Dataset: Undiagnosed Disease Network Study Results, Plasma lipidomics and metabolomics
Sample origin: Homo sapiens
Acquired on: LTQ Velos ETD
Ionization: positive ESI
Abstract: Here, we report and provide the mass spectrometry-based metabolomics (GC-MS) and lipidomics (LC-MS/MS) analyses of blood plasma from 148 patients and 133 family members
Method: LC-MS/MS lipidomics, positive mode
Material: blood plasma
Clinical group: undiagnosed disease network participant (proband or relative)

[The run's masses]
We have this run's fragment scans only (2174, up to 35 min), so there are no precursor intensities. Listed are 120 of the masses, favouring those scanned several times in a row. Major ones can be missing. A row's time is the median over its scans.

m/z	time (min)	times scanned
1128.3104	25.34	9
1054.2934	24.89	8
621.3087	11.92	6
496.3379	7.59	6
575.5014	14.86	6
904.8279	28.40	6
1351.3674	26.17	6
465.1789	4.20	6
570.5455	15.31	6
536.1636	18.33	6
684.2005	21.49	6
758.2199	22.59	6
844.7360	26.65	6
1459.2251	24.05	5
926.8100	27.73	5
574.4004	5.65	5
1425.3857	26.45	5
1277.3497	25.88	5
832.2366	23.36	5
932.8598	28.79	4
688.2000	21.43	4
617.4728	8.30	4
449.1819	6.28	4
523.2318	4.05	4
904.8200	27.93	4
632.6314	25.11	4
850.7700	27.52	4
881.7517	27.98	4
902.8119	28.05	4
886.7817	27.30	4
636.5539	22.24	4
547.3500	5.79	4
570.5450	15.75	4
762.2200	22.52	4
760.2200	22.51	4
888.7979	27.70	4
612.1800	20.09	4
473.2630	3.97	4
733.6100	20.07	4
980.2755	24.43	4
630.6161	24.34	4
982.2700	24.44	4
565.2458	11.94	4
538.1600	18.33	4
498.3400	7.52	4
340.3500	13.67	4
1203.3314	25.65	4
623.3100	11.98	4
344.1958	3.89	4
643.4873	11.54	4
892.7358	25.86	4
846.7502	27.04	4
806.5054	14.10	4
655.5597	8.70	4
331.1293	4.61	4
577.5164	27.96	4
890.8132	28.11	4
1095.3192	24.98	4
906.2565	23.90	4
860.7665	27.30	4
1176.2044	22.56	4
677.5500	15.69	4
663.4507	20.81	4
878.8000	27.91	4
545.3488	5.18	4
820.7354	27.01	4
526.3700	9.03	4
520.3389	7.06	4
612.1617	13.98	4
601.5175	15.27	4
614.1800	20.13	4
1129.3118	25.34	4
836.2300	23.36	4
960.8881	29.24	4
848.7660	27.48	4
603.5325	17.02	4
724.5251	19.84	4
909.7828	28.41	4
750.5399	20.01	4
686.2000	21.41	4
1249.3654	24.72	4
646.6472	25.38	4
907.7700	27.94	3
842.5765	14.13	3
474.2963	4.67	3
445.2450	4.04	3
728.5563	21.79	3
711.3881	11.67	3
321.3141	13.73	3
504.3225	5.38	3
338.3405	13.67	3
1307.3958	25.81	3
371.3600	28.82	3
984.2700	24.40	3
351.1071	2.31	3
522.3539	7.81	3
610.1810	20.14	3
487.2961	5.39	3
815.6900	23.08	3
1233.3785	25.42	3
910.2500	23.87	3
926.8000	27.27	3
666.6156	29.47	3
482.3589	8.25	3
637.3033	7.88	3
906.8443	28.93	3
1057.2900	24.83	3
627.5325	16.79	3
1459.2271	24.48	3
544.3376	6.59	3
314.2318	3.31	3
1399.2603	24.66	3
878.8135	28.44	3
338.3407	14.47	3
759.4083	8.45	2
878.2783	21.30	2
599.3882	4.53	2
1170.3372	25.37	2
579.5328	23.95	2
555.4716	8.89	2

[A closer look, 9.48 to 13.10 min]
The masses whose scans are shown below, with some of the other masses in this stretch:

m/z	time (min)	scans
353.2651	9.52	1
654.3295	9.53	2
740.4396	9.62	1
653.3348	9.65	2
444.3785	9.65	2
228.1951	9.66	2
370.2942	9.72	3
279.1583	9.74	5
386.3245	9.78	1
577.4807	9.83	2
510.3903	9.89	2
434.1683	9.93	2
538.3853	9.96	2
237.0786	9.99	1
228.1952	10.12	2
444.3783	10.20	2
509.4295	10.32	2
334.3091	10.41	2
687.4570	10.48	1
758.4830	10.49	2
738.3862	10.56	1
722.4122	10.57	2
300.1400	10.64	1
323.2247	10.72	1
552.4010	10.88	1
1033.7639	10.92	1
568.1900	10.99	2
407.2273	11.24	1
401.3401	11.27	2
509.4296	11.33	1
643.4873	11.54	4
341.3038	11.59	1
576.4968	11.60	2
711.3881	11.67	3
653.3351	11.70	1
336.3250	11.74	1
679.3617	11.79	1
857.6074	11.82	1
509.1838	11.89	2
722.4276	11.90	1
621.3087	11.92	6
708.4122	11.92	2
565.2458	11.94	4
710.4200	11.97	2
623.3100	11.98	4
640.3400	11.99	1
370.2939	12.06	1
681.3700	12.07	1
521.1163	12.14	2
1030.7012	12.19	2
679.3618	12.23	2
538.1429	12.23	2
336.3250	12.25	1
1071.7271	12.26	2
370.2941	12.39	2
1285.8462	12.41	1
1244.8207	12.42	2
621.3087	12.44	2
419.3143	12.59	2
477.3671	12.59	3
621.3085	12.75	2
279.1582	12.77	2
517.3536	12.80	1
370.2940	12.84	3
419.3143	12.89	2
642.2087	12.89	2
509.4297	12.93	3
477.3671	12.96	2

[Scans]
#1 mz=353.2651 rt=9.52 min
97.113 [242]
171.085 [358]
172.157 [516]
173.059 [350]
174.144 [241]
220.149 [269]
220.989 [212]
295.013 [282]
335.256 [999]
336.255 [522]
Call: Mass differences fit H2O to 335.256. No confident formula. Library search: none.

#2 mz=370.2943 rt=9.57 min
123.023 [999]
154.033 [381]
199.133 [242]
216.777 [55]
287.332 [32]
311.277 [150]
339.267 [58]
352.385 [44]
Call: Ion formula probably C21H40NO4+. This scan alone may not settle the call.

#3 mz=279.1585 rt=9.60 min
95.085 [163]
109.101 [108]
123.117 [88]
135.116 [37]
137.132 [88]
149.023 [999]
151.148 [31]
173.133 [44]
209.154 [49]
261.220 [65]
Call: C16H23O4+; most likely C16H22O4 as [M+H]+. No structure assigned. Class: Benzene and substituted derivatives.
Fragment ions:
- 95.085 = C7H11+
- 109.101 = C8H13+
- 123.117 = C9H15+
- 137.132 = C10H17+
- 149.023 = C8H5O3+
- 173.133 = C13H17+
- 209.154 = C13H21O2+

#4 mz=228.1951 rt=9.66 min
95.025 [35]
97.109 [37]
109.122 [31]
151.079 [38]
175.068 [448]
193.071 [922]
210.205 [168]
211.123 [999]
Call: Ion formula probably C13H26NO2+. This scan alone may not settle the call. Much of the strong signal is not assigned to this ion.

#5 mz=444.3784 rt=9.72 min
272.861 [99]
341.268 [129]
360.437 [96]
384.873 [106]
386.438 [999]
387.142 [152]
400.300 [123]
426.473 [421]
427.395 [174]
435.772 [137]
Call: Ion formula probably C24H50N3O4+. This scan alone may not settle the call. Much of the strong signal is not assigned to this ion.

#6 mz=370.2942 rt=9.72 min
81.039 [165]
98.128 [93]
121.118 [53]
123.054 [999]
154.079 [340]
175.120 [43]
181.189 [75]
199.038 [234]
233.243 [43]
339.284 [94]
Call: Ion formula probably C21H40NO4+. This scan alone may not settle the call.

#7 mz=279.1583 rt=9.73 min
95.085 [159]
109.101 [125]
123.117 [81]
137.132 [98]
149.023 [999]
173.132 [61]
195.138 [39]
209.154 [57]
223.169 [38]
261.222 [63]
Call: C16H23O4+; most likely C16H22O4 as [M+H]+. No structure assigned. Class: Benzene and substituted derivatives.
Fragment ions:
- 95.085 = C7H11+
- 109.101 = C8H13+
- 123.117 = C9H15+
- 137.132 = C10H17+
- 149.023 = C8H5O3+
- 173.132 = C13H17+
- 209.154 = C13H21O2+

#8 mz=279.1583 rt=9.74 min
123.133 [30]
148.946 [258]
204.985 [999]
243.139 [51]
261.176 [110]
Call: Ion formula C16H23O4+; adduct and structure open. This scan alone may not settle the call. Much of the strong signal is not assigned to this ion.

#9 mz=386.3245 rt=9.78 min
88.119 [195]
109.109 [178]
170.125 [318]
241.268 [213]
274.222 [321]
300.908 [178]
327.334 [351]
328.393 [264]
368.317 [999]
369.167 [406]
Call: Ion formula C22H44NO4+; adduct and structure open.

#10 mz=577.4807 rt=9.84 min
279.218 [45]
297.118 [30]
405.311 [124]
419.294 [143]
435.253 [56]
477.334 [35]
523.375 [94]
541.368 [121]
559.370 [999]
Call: Ion formula probably C36H65O5+. This scan alone may not settle the call. Much of the strong signal is not assigned to this ion.

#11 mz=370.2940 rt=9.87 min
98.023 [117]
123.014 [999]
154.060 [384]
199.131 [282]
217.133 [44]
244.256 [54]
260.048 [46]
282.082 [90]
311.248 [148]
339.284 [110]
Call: Ion formula probably C21H40NO4+. This scan alone may not settle the call. Much of the strong signal is not assigned to this ion.

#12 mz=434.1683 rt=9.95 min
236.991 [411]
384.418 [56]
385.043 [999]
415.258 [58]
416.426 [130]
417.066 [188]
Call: Ion formula probably C22H26F2N3O2S+. Much of the strong signal is not assigned to this ion.

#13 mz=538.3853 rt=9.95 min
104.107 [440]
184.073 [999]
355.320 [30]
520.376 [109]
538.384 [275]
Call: Fragments are those of a lysophosphatidylcholine. Mass fits LPC 19:0, C27H56NO7P, as [M+H]+. Branching and the place of the chain on the backbone are not determined.
Fragment ions:
- 104.107 = C5H14NO+
- 184.073 = C5H15NO4P+
- 520.376 = C27H55NO6P+
- 538.384 = C27H57NO7P+ (precursor)

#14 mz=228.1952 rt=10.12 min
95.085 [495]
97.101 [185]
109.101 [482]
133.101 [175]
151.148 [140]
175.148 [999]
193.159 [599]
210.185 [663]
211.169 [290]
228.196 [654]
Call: Ion formula C13H26NO2+; adduct and structure open. Class: Fatty Acyls.
Fragment ions:
- 95.085 = C7H11+
- 97.101 = C7H13+
- 109.101 = C8H13+
- 133.101 = C10H13+
- 151.148 = C11H19+
- 175.148 = C13H19+
- 193.159 = C13H21O+
- 210.185 = C13H24NO+
- 211.169 = C13H23O2+
- 228.196 = C13H26NO2+ (precursor)

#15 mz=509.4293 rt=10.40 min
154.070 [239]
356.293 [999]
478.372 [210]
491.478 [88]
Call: Tentative formulas, best first: C30H57N2O4+ 0.10. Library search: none.

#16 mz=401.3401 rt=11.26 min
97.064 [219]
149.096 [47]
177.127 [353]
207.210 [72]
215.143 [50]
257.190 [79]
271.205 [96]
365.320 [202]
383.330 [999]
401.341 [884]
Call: Formula C27H44O2, ion [M+H]+. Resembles 7-alpha-hydroxy-4-cholesten-3-one (CC(C)CCCC(C)C1CCC2C3C(O)CC4=CC(=O)CCC4(C)C3CCC12C) but not peak for peak; possibly an isomer. Could also be 7alpha-Hydroxy-4-cholesten-3-one (CC(C)CCCC(C)C1CCC2C3C(O)C=C4CC(=O)CCC4(C)C3CCC12C). Belongs to Lipids and lipid-like molecules / Steroids and steroid derivatives.
Fragment ions:
- 97.064 = C6H9O+
- 149.096 = C10H13O+
- 177.127 = C12H17O+
- 207.210 = C15H27+
- 257.190 = C18H25O+
- 271.205 = C19H27O+
- 365.320 = C27H41+
- 383.330 = C27H43O+
- 401.341 = C27H45O2+ (precursor)

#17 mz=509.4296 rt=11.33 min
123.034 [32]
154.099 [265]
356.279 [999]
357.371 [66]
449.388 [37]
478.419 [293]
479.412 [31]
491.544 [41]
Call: Tentative formulas, best first: C30H57N2O4+ 0.27. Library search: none.

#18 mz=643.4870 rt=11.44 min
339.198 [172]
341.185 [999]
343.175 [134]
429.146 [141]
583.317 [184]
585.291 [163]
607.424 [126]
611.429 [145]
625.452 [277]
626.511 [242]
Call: Tentative formulas, best first: C35H67N2O8+ 0.09. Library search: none.

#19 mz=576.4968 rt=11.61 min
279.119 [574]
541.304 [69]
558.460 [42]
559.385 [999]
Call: Ion formula probably C36H66NO4+. This scan alone may not settle the call. Much of the strong signal is not assigned to this ion.

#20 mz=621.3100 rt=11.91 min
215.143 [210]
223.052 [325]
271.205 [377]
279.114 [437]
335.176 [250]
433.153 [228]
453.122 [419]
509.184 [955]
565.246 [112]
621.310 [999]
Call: C33H51O7P2+; most likely C33H50O7P2 as [M+H]+. No structure assigned. Class: Benzene and substituted derivatives.
Fragment ions:
- 215.143 = C15H19O+
- 223.052 = C11H12O3P+
- 271.205 = C19H27O+
- 279.114 = C15H20O3P+
- 335.176 = C19H28O3P+
- 433.153 = C19H31O7P2+
- 453.122 = C21H27O7P2+
- 509.184 = C25H35O7P2+
- 565.246 = C29H43O7P2+
- 621.310 = C33H51O7P2+ (precursor)

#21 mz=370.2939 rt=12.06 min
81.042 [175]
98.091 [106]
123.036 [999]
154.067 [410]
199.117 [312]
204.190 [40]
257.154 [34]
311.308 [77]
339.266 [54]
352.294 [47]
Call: Ion formula probably C21H40NO4+. This scan alone may not settle the call. Much of the strong signal is not assigned to this ion.

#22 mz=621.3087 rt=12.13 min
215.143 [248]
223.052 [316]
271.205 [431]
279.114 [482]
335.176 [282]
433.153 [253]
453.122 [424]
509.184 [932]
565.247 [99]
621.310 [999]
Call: C33H51O7P2+; most likely C33H50O7P2 as [M+H]+. No structure assigned. Class: Benzene and substituted derivatives.
Fragment ions:
- 215.143 = C15H19O+
- 223.052 = C11H12O3P+
- 271.205 = C19H27O+
- 279.114 = C15H20O3P+
- 335.176 = C19H28O3P+
- 433.153 = C19H31O7P2+
- 453.122 = C21H27O7P2+
- 509.184 = C25H35O7P2+
- 565.247 = C29H43O7P2+
- 621.310 = C33H51O7P2+ (precursor)

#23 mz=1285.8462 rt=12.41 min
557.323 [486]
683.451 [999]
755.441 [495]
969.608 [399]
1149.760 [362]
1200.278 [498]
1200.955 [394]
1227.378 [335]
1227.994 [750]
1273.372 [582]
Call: No confident formula. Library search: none.

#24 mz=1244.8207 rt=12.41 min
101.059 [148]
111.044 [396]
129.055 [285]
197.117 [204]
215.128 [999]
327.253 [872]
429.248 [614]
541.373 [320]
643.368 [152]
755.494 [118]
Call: Small ions: 129.055 C6H9O3+, 111.044 C6H7O2+, 101.059 C5H9O2+. No confident formula. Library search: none.

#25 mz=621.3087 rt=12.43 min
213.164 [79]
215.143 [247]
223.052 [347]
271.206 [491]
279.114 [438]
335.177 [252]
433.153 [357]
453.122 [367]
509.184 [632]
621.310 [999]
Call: C33H51O7P2+; most likely C33H50O7P2 as [M+H]+. No structure assigned. Class: Benzene and substituted derivatives.
Fragment ions:
- 213.164 = C16H21+
- 215.143 = C15H19O+
- 223.052 = C11H12O3P+
- 271.206 = C19H27O+
- 279.114 = C15H20O3P+
- 335.177 = C19H28O3P+
- 433.153 = C19H31O7P2+
- 453.122 = C21H27O7P2+
- 509.184 = C25H35O7P2+
- 621.310 = C33H51O7P2+ (precursor)

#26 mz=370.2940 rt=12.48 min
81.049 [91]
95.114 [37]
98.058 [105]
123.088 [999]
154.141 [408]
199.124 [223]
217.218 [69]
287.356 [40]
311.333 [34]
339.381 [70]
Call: Ion formula probably C21H40NO4+. This scan alone may not settle the call. Much of the strong signal is not assigned to this ion.

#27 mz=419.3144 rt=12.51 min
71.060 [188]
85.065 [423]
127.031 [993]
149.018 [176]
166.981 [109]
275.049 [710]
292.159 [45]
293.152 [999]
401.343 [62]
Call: Ion formula probably C26H43O4+. This scan alone may not settle the call. Much of the strong signal is not assigned to this ion.

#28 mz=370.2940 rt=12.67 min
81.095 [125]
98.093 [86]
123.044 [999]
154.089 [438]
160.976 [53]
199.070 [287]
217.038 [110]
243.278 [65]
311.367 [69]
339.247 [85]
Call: Ion formula probably C21H40NO4+.
Fragment ions:
- 123.044 = C7H7O2+

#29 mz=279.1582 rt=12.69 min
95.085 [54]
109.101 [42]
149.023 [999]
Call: Tentatively Dibutyl phthalate, CCCCOC(=O)c1ccccc1C(=O)OCCCC or a related isomer (C16H22O4, [M+H]+). Class: Benzene and substituted derivatives.
Fragment ions:
- 95.085 = C7H11+
- 109.101 = C8H13+
- 149.023 = C8H5O3+

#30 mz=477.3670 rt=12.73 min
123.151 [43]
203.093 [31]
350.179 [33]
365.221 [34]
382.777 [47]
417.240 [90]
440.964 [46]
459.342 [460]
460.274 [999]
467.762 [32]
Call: Ion formula probably C28H49N2O4+. This scan alone may not settle the call. Much of the strong signal is not assigned to this ion.

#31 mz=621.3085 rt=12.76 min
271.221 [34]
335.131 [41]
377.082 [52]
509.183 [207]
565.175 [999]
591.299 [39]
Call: Ion formula C33H51O7P2+; adduct and structure open. This scan alone may not settle the call. Much of the strong signal is not assigned to this ion.

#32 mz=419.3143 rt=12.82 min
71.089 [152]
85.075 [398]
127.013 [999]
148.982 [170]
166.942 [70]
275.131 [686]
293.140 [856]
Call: Ion formula C26H43O4+; adduct and structure open. This scan alone may not settle the call. Much of the strong signal is not assigned to this ion.

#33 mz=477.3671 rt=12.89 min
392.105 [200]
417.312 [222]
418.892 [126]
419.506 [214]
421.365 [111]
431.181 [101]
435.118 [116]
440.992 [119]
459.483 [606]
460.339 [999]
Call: Ion formula probably C28H49N2O4+.

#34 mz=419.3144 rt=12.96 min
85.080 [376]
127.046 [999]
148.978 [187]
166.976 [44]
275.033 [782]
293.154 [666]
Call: Ion formula probably C26H43O4+. This scan alone may not settle the call. Much of the strong signal is not assigned to this ion.

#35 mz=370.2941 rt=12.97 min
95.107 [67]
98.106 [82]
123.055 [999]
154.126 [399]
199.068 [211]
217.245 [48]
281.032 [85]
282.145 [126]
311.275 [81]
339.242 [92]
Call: Ion formula C21H40NO4+; adduct and structure open. This scan alone may not settle the call. Much of the strong signal is not assigned to this ion.

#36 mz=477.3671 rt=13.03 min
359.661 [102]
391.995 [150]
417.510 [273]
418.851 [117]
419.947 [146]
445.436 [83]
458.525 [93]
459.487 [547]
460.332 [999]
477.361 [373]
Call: Ion formula probably C28H49N2O4+. This scan alone may not settle the call.

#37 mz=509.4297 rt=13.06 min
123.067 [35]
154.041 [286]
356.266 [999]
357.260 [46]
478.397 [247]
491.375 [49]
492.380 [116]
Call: Tentative formulas, best first: C30H57N2O4+ 0.13. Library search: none.

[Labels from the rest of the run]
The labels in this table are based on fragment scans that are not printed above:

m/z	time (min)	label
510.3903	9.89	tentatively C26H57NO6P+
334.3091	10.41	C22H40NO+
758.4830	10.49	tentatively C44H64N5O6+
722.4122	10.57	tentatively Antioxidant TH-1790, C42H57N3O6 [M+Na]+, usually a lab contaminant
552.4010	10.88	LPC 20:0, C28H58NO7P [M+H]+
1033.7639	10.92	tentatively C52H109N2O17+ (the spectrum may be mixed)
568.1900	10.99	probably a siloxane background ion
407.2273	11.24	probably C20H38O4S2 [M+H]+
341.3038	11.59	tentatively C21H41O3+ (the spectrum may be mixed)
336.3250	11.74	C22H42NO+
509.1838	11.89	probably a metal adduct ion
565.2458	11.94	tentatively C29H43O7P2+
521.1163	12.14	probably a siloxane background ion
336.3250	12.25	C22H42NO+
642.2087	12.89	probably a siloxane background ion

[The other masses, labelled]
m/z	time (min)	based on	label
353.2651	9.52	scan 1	not assigned
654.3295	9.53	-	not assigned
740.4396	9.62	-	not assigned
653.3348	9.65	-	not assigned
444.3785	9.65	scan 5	tentatively C24H50N3O4+ (the spectrum may be mixed)
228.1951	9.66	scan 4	tentatively C13H26NO2+ (the spectrum may be mixed)
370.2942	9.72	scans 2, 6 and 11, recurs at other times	tentatively C21H40NO4+ (perhaps background, or a peak's tail)
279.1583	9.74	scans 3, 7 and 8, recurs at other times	probably C16H22O4 [M+H]+ (perhaps background, or a peak's tail)
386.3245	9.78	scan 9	probably C22H44NO4+
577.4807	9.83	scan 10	tentatively C36H65O5+ (the spectrum may be mixed)
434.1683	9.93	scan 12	tentatively C22H26F2N3O2S+ (the spectrum may be mixed)
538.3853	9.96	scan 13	LPC 19:0, C27H56NO7P [M+H]+
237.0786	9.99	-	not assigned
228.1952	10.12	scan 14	C13H26NO2+
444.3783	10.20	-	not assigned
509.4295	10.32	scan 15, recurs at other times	not assigned (perhaps background, or a peak's tail)
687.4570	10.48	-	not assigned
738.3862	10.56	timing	probably [M+K]+ of the molecule that gives 722.4122 (tentatively Antioxidant TH-1790), usually a lab contaminant
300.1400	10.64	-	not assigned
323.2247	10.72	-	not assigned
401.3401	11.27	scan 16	tentatively 7-alpha-hydroxy-4-cholesten-3-one or an isomer, C27H44O2 [M+H]+
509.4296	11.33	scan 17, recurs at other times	not assigned (perhaps background, or a peak's tail)
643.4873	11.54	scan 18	not assigned
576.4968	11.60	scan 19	tentatively C36H66NO4+ (the spectrum may be mixed)
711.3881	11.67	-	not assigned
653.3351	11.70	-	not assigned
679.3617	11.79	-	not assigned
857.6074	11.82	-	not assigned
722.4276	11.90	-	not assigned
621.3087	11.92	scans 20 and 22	probably C33H50O7P2 [M+H]+
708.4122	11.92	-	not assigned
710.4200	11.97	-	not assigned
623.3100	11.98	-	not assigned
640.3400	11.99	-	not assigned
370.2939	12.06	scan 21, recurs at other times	tentatively C21H40NO4+ (the spectrum may be mixed) (perhaps background, or a peak's tail)
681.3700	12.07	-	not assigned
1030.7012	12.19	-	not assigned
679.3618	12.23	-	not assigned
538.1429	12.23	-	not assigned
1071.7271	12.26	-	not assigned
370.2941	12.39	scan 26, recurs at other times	tentatively C21H40NO4+ (the spectrum may be mixed) (perhaps background, or a peak's tail)
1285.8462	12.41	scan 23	not assigned
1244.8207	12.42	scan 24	not assigned
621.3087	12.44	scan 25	probably C33H50O7P2 [M+H]+
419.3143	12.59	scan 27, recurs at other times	tentatively C26H43O4+ (the spectrum may be mixed) (perhaps background, or a peak's tail)
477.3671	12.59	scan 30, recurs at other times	tentatively C28H49N2O4+ (the spectrum may be mixed) (perhaps background, or a peak's tail)
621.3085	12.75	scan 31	probably C33H51O7P2+ (the spectrum may be mixed)
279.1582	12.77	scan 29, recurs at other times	tentatively Dibutyl phthalate or an isomer, C16H22O4 [M+H]+, usually a lab contaminant (perhaps background, or a peak's tail)
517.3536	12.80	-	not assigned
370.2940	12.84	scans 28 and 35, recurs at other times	tentatively C21H40NO4+ (perhaps background, or a peak's tail)
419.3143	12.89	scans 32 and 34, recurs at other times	probably C26H43O4+ (the spectrum may be mixed) (perhaps background, or a peak's tail)
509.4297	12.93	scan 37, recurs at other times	not assigned (perhaps background, or a peak's tail)
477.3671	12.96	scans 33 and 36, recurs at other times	tentatively C28H49N2O4+ (perhaps background, or a peak's tail)

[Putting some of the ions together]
- At 10.57 min, 2 masses probably come from one molecule, tentatively Antioxidant TH-1790 (C42H57N3O6), usually a lab contaminant: 722.4122 [M+Na]+ and 738.3862 [M+K]+.